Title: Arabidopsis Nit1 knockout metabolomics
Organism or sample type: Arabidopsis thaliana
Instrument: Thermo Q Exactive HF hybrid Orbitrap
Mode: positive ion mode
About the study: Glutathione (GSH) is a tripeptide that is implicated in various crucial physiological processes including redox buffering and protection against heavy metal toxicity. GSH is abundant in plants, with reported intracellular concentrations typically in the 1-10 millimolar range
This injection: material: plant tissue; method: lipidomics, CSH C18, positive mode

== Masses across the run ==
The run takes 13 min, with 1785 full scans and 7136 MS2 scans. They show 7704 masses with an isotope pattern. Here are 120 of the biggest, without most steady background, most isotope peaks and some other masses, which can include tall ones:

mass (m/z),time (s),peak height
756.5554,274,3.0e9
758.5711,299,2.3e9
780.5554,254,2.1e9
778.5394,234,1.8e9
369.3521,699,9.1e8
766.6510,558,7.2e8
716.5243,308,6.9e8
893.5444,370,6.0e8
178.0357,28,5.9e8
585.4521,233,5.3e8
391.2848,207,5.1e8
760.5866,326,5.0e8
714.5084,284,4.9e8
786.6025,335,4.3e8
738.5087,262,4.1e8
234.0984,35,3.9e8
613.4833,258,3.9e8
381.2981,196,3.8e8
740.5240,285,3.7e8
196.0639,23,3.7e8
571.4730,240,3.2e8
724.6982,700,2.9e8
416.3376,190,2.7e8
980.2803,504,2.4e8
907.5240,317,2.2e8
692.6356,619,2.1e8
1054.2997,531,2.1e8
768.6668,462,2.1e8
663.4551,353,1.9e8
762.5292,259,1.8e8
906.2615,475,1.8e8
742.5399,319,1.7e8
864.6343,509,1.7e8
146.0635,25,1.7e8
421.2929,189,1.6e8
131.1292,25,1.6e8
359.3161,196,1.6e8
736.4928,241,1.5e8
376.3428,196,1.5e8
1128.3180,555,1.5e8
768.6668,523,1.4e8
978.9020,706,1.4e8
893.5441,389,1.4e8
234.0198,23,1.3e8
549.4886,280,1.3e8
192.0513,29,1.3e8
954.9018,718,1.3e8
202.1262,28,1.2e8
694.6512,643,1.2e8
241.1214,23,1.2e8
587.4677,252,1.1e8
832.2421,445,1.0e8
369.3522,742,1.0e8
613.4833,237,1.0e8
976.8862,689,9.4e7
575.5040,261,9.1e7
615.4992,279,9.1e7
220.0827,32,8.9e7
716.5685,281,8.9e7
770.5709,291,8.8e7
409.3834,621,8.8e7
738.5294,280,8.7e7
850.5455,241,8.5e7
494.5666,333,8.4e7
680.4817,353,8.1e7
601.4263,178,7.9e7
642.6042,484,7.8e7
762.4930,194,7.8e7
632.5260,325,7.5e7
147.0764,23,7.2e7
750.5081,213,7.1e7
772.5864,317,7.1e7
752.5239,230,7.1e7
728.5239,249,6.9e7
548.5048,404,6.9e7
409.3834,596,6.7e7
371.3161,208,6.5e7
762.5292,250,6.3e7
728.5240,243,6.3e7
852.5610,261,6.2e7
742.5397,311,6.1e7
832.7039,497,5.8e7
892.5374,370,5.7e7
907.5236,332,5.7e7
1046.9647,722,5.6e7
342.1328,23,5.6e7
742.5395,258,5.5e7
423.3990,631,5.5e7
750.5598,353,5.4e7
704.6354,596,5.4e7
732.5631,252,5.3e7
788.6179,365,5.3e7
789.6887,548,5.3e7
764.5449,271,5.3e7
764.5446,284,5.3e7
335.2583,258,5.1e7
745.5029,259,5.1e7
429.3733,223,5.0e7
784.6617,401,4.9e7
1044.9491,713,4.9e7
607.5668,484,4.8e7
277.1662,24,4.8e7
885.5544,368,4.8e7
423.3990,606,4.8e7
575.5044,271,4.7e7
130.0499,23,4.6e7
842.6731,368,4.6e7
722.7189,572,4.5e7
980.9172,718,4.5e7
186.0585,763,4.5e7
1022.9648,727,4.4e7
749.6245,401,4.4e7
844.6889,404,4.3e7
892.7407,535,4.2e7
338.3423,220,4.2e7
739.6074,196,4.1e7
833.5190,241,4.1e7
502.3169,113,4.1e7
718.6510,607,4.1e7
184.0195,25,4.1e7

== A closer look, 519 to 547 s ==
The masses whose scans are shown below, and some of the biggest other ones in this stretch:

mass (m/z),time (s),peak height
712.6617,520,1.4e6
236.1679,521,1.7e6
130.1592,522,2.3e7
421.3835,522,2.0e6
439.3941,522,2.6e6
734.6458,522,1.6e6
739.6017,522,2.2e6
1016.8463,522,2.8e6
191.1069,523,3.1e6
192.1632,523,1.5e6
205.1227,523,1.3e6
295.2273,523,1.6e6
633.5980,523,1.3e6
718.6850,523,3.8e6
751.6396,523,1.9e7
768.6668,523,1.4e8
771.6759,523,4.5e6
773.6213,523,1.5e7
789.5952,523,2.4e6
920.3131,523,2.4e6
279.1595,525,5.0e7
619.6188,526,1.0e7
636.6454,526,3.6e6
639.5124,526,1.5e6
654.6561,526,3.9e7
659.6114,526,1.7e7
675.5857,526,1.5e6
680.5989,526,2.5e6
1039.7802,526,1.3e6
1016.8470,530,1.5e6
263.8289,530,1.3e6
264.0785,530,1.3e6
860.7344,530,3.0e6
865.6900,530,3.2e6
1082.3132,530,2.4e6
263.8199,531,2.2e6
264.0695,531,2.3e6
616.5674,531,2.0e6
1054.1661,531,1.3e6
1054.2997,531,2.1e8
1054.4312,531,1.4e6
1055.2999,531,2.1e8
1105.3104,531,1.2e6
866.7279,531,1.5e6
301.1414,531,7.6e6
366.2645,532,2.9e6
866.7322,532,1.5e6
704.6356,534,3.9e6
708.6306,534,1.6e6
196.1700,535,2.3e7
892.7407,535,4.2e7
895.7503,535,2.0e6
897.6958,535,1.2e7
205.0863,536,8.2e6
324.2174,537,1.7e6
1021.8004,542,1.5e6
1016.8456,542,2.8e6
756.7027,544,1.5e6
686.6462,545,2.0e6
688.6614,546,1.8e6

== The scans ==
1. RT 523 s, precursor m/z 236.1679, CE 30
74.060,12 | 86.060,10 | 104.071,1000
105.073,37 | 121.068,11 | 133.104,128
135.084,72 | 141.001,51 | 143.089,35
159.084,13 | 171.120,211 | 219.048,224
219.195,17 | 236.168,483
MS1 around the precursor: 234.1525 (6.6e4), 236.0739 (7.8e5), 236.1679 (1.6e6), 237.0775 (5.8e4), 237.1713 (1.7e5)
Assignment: Candidate ion formulas, none certain: C11H26NO2S+, score 0.53. Under C11H26NO2S+: fragments: 171.120 C10H19S+, 135.084 C6H15OS+, 133.104 C7H17S+, 104.071 C4H10NO2+. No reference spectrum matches.

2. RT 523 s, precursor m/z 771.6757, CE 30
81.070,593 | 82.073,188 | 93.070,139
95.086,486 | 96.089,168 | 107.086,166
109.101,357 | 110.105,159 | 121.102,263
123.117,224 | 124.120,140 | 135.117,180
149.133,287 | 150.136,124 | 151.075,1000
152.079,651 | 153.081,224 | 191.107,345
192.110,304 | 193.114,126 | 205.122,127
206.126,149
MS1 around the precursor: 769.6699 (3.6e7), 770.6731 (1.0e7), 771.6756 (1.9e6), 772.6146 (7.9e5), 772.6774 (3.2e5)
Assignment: Small ions: 149.133 C11H17+, 123.117 C9H15+, 109.101 C8H13+, 107.086 C8H11+, 95.086 C7H11+, 93.070 C7H9+, 81.070 C6H9+. No formula scored well. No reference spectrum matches.

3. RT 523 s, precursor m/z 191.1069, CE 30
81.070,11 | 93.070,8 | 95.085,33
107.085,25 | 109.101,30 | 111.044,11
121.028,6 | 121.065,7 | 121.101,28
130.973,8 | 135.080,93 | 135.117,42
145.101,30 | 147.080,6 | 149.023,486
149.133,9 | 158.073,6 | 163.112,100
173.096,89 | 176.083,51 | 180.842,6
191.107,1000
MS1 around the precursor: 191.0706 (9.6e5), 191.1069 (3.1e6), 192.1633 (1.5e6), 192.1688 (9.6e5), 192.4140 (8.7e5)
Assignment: Composition C12H15O2+; not identified further. A better scan would help confirm this.

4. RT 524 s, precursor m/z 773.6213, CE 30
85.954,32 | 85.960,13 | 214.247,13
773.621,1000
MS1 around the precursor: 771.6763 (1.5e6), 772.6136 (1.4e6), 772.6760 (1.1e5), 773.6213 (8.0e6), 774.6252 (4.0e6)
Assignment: Tentative composition C53H82NaO2+. Another ion of the same compound would help confirm this.

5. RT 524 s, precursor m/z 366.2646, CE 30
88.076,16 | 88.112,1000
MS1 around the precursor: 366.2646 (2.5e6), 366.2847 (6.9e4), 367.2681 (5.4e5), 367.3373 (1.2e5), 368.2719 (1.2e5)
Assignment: Tentative composition C21H36NO4+.
Assigned peaks:
88.112 = C5H14N+

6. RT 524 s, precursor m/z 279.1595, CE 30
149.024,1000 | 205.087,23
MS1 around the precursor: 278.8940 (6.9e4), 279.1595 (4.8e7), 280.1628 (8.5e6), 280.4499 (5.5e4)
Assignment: Tentatively Dibutyl phthalate, CCCCOC(=O)c1ccccc1C(=O)OCCCC or a related isomer (C16H22O4, [M+H]+).
Assigned peaks:
149.024 = C8H5O3+ (loss of C8H18O)
Possible structures for C16H22O4 [M+H]+ (probability):
Dibutyl phthalate, CCCCOC(=O)c1ccccc1C(=O)OCCCC, p=47%
Diisobutyl phthalate, CC(C)COC(=O)c1ccccc1C(=O)OCC(C)C, p=6%
Octyl hydrogen phthalate, CCCCCCCCOC(=O)c1ccccc1C(=O)O, p=5%
none of these, p=42%

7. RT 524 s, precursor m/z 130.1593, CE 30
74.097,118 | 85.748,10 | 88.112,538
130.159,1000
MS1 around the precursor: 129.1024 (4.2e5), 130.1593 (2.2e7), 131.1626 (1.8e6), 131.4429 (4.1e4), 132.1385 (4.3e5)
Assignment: Composition C8H20N+; not identified further.
Assigned peaks:
74.097 = C4H12N+ (loss of C4H8)
88.112 = C5H14N+ (loss of C3H6)
130.159 = precursor

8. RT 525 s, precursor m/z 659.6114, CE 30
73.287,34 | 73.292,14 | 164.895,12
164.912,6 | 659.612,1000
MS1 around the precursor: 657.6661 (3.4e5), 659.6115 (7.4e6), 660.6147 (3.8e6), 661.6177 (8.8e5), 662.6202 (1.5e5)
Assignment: Tentative composition C45H80NaO+. Another ion of the same compound would help confirm this.

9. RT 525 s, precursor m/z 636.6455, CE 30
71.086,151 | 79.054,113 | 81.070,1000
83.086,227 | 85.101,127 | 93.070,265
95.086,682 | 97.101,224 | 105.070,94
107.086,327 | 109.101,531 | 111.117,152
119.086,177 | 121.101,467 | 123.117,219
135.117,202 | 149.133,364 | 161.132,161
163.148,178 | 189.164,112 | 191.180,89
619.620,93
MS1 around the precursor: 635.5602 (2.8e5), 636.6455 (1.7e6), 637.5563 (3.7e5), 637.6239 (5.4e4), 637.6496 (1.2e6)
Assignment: Tentative composition C45H82N+. Another ion of the same compound would help confirm this.
Assigned peaks:
71.086 = C5H11+
79.054 = C6H7+
81.070 = C6H9+
83.086 = C6H11+
85.101 = C6H13+
93.070 = C7H9+
95.086 = C7H11+
97.101 = C7H13+
105.070 = C8H9+
107.086 = C8H11+
109.101 = C8H13+
111.117 = C8H15+
119.086 = C9H11+
123.117 = C9H15+
149.133 = C11H17+
161.132 = C12H17+
163.148 = C12H19+
189.164 = C14H21+
191.180 = C14H23+
619.620 = C45H79+ (loss of NH3)

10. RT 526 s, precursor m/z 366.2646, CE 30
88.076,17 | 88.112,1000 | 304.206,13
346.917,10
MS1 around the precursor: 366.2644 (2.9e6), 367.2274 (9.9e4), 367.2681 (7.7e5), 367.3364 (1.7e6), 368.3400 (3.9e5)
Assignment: Tentative composition C21H36NO4+.
Assigned peaks:
88.112 = C5H14N+

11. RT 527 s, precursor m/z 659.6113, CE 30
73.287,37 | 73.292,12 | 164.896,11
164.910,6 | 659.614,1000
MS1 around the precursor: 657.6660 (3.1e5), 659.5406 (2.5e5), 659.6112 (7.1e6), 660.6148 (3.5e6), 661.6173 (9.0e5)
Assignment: Tentative composition C45H80NaO+. Another ion of the same compound would help confirm this.

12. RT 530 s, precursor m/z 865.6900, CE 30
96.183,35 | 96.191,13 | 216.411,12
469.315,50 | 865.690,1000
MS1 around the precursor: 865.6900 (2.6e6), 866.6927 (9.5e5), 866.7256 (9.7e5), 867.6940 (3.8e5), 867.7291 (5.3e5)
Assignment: Composition C53H94NaO7+; not identified further. Another ion of the same compound would help confirm this.

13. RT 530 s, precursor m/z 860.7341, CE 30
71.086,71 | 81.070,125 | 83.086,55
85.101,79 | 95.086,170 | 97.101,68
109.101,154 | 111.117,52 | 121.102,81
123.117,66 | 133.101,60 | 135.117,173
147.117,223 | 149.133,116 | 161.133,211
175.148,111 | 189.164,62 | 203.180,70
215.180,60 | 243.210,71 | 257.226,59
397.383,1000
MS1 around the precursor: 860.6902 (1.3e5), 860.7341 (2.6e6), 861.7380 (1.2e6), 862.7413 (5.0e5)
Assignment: [M+NH4]+ of C53H94O7: CCCCCCCCCCCCCCCCCC(=O)OCC1OC(OC2CCC3(C)C(=CCC4C3CCC3(C)C(C(C)CCC(CC)C(C)C)CCC43)C2)C(O)C(O)C1O, or an isomer much like it. Likely class: Steroids and steroid derivatives.
Assigned peaks:
71.086 = C5H11+
81.070 = C6H9+
83.086 = C6H11+
85.101 = C6H13+
95.086 = C7H11+
97.101 = C7H13+
109.101 = C8H13+
111.117 = C8H15+
123.117 = C9H15+
133.101 = C10H13+
147.117 = C11H15+
149.133 = C11H17+
161.133 = C12H17+
175.148 = C13H19+
189.164 = C14H21+
203.180 = C15H23+
215.180 = C16H23+
243.210 = C18H27+
257.226 = C19H29+
397.383 = C29H49+

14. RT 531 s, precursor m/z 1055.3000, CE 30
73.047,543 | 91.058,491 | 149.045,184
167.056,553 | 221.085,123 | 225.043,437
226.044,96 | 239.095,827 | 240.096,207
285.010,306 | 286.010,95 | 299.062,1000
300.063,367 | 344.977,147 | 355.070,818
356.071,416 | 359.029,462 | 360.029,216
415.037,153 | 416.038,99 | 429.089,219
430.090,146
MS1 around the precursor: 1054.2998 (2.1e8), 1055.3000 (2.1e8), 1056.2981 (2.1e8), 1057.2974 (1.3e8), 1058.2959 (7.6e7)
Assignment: Reads as siloxane background ion.

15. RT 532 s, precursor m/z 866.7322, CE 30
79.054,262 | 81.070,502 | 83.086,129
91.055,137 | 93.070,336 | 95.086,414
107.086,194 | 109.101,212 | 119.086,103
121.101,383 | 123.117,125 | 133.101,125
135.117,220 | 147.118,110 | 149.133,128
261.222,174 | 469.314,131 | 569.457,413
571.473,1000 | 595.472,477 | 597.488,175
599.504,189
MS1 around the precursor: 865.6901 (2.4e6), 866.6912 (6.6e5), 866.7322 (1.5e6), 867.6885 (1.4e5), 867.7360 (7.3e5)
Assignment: Small ions: 149.133 C11H17+, 147.118 C11H15+, 133.101 C10H13+, 123.117 C9H15+, 119.086 C9H11+, 109.101 C8H13+, 107.086 C8H11+, 95.086 C7H11+, 93.070 C7H9+, 91.055 C7H7+, 83.086 C6H11+, 81.070 C6H9+, 79.054 C6H7+. No formula scored well. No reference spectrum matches.

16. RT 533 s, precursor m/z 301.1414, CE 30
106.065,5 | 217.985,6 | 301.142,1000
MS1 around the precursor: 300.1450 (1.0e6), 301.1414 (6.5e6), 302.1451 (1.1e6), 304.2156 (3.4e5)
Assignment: Composition C16H22NaO4+; not identified further. A better scan would help confirm this.

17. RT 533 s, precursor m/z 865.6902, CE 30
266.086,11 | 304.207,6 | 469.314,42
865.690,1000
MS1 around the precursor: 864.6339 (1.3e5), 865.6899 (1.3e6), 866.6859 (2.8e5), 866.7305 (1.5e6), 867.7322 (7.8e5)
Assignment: Comes out with scan 13, and the two masses fit one molecule, C53H94O7, as [M+NH4]+ there and [M+Na]+ here. [M+Na]+ of C53H94O7; probably CCCCCCCCCCCCCCCCCC(=O)OCC1OC(OC2CCC3(C)C(=CCC4C3CCC3(C)C(C(C)CCC(CC)C(C)C)CCC43)C2)C(O)C(O)C1O or a near isomer. Another ion of the same compound would help confirm this.
Assigned peaks:
469.314 = C24H46NaO7+
865.690 = precursor

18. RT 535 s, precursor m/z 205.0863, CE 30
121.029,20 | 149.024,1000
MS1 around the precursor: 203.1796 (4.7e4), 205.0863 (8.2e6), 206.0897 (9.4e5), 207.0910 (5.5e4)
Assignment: Composition C12H13O3+; not identified further.
Assigned peaks:
149.024 = C8H5O3+ (loss of C4H8)

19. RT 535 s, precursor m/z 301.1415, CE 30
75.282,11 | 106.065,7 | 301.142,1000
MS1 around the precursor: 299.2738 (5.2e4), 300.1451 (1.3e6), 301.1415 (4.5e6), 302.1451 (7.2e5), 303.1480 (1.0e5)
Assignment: Tentative composition C16H22NaO4+. A better scan would help confirm this.

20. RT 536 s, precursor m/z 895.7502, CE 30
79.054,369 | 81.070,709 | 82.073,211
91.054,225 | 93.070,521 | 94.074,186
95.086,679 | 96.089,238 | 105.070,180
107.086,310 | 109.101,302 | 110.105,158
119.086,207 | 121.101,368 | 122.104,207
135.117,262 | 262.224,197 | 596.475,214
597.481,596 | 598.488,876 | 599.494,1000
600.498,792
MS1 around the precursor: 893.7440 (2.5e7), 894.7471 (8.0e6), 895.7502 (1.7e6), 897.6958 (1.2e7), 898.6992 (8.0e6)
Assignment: Small ions: 119.086 C9H11+, 109.101 C8H13+, 107.086 C8H11+, 105.070 C8H9+, 95.086 C7H11+, 93.070 C7H9+, 91.054 C7H7+, 81.070 C6H9+, 79.054 C6H7+. No formula scored well. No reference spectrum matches.

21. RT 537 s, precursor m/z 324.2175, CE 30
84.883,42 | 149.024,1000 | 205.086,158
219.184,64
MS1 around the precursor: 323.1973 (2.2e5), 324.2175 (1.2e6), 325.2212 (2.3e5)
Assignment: Composition C18H30NO4+; not identified further. Likely class: Benzene and substituted derivatives.
Assigned peaks:
149.024 = C8H5O3+
Possible structures for C18H26O4 [M+NH4]+ (probability):
Dipentyl phthalate, CCCCCOC(=O)c1ccccc1C(=O)OCCCCC, p=10%
none of these, p=90%

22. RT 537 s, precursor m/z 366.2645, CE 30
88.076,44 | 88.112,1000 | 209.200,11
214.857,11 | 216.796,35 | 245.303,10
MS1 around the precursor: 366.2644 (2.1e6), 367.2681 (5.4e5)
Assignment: Tentative composition C21H36NO4+.
Assigned peaks:
88.076 = C4H10NO+
88.112 = C5H14N+

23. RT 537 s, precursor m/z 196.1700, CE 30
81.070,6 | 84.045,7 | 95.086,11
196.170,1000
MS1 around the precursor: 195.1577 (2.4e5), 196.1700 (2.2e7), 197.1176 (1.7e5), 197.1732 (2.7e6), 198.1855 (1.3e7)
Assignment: Composition C12H22NO+; not identified further.
Assigned peaks:
81.070 = C6H9+ (loss of C6H13NO)
84.045 = C4H6NO+ (loss of C8H16)
95.086 = C7H11+ (loss of C5H11NO)
196.170 = precursor

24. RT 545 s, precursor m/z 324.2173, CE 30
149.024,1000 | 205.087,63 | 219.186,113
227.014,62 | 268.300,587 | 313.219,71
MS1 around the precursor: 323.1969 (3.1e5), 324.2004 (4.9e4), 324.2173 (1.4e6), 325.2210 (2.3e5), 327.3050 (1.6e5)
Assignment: Tentative composition C18H30NO4+.
Assigned peaks:
149.024 = C8H5O3+

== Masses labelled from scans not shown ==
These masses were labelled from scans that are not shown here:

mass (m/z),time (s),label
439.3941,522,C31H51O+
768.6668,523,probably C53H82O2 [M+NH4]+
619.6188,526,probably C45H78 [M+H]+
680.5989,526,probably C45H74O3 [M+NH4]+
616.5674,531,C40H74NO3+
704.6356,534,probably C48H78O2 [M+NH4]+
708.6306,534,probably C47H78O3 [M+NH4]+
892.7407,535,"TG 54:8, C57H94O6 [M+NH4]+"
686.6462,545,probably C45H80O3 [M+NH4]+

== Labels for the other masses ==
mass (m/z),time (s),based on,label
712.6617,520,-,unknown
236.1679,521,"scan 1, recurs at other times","unknown (perhaps background, or a peak's tail)"
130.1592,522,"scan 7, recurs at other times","C8H20N+ (perhaps background, or a peak's tail)"
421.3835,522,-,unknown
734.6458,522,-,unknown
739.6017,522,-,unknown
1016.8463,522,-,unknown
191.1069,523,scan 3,probably C12H15O2+
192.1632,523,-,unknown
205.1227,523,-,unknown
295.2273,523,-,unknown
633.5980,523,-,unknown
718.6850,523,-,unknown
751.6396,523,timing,probably [M+H]+ of the molecule that gives 768.6668 (C53H82O2)
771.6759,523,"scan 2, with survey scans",probably an isotope peak of 768.6668
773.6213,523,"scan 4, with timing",probably [M+Na]+ of the molecule that gives 768.6668 (C53H82O2)
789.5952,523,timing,probably [M+K]+ of the molecule that gives 768.6668 (C53H82O2)
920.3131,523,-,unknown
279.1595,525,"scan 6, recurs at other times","tentatively Dibutyl phthalate or an isomer, C16H22O4 [M+H]+, usually a lab contaminant (perhaps background, or a peak's tail)"
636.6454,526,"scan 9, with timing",probably [M+NH4]+ of the molecule that gives 619.6188 (C45H78)
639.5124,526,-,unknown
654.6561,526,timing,probably [M+NH4]+ of the molecule that gives 659.6114 (tentatively C45H80O)
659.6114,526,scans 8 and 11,"tentatively C45H80NaO+, which with 654.6561 and 675.5857 fits [M+Na]+ of C45H80O"
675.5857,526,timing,probably [M+K]+ of the molecule that gives 659.6114 (tentatively C45H80O)
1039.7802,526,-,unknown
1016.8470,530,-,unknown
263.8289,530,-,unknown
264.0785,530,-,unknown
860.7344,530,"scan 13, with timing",probably [M+NH4]+ of the molecule that gives 865.6900 (C53H94O7)
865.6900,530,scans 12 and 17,"likely CCCCCCCCCCCCCCCCCC(=O)OCC1OC(OC2CCC3(C)C(=CCC4C3CCC3(C)C(C(C)CCC(CC)C(C)C)CCC43)C2)C(O)C(O)C1O or an isomer, C53H94O7 [M+Na]+"
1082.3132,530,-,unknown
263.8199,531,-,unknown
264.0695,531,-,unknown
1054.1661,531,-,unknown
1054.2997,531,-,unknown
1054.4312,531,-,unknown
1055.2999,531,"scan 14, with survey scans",probably an isotope peak of 1054.2997
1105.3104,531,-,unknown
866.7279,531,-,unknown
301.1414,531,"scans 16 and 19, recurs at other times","probably C16H22NaO4+ (perhaps background, or a peak's tail)"
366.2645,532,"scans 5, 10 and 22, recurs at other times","tentatively C21H36NO4+ (perhaps background, or a peak's tail)"
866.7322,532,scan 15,unknown
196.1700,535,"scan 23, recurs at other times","C12H22NO+ (perhaps background, or a peak's tail)"
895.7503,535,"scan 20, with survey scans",probably an isotope peak of 892.7407
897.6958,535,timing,probably [M+Na]+ of the molecule that gives 892.7407 (TG 54:8)
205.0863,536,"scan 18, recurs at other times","C12H13O3+ (perhaps background, or a peak's tail)"
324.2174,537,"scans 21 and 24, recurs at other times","C18H30NO4+ (perhaps background, or a peak's tail)"
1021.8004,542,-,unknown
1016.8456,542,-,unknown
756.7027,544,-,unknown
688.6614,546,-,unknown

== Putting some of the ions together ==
- At 523 s, 4 masses probably come from one molecule, C53H82O2: 768.6668 [M+NH4]+, 751.6396 [M+H]+, 773.6213 [M+Na]+ and 789.5952 [M+K]+.
- At 526 s, 2 masses probably come from one molecule, C45H78: 619.6188 [M+H]+ and 636.6454 [M+NH4]+.
- At 526 s, 3 masses probably come from one molecule, C45H80O: 659.6114 [M+Na]+, 654.6561 [M+NH4]+ and 675.5857 [M+K]+.
- At 530 s, 2 masses probably come from one molecule, likely CCCCCCCCCCCCCCCCCC(=O)OCC1OC(OC2CCC3(C)C(=CCC4C3CCC3(C)C(C(C)CCC(CC)C(C)C)CCC43)C2)C(O)C(O)C1O or an isomer (C53H94O7): 865.6900 [M+Na]+ and 860.7344 [M+NH4]+.
- At 535 s, 2 masses probably come from one molecule, TG 54:8 (C57H94O6): 892.7407 [M+NH4]+ and 897.6958 [M+Na]+.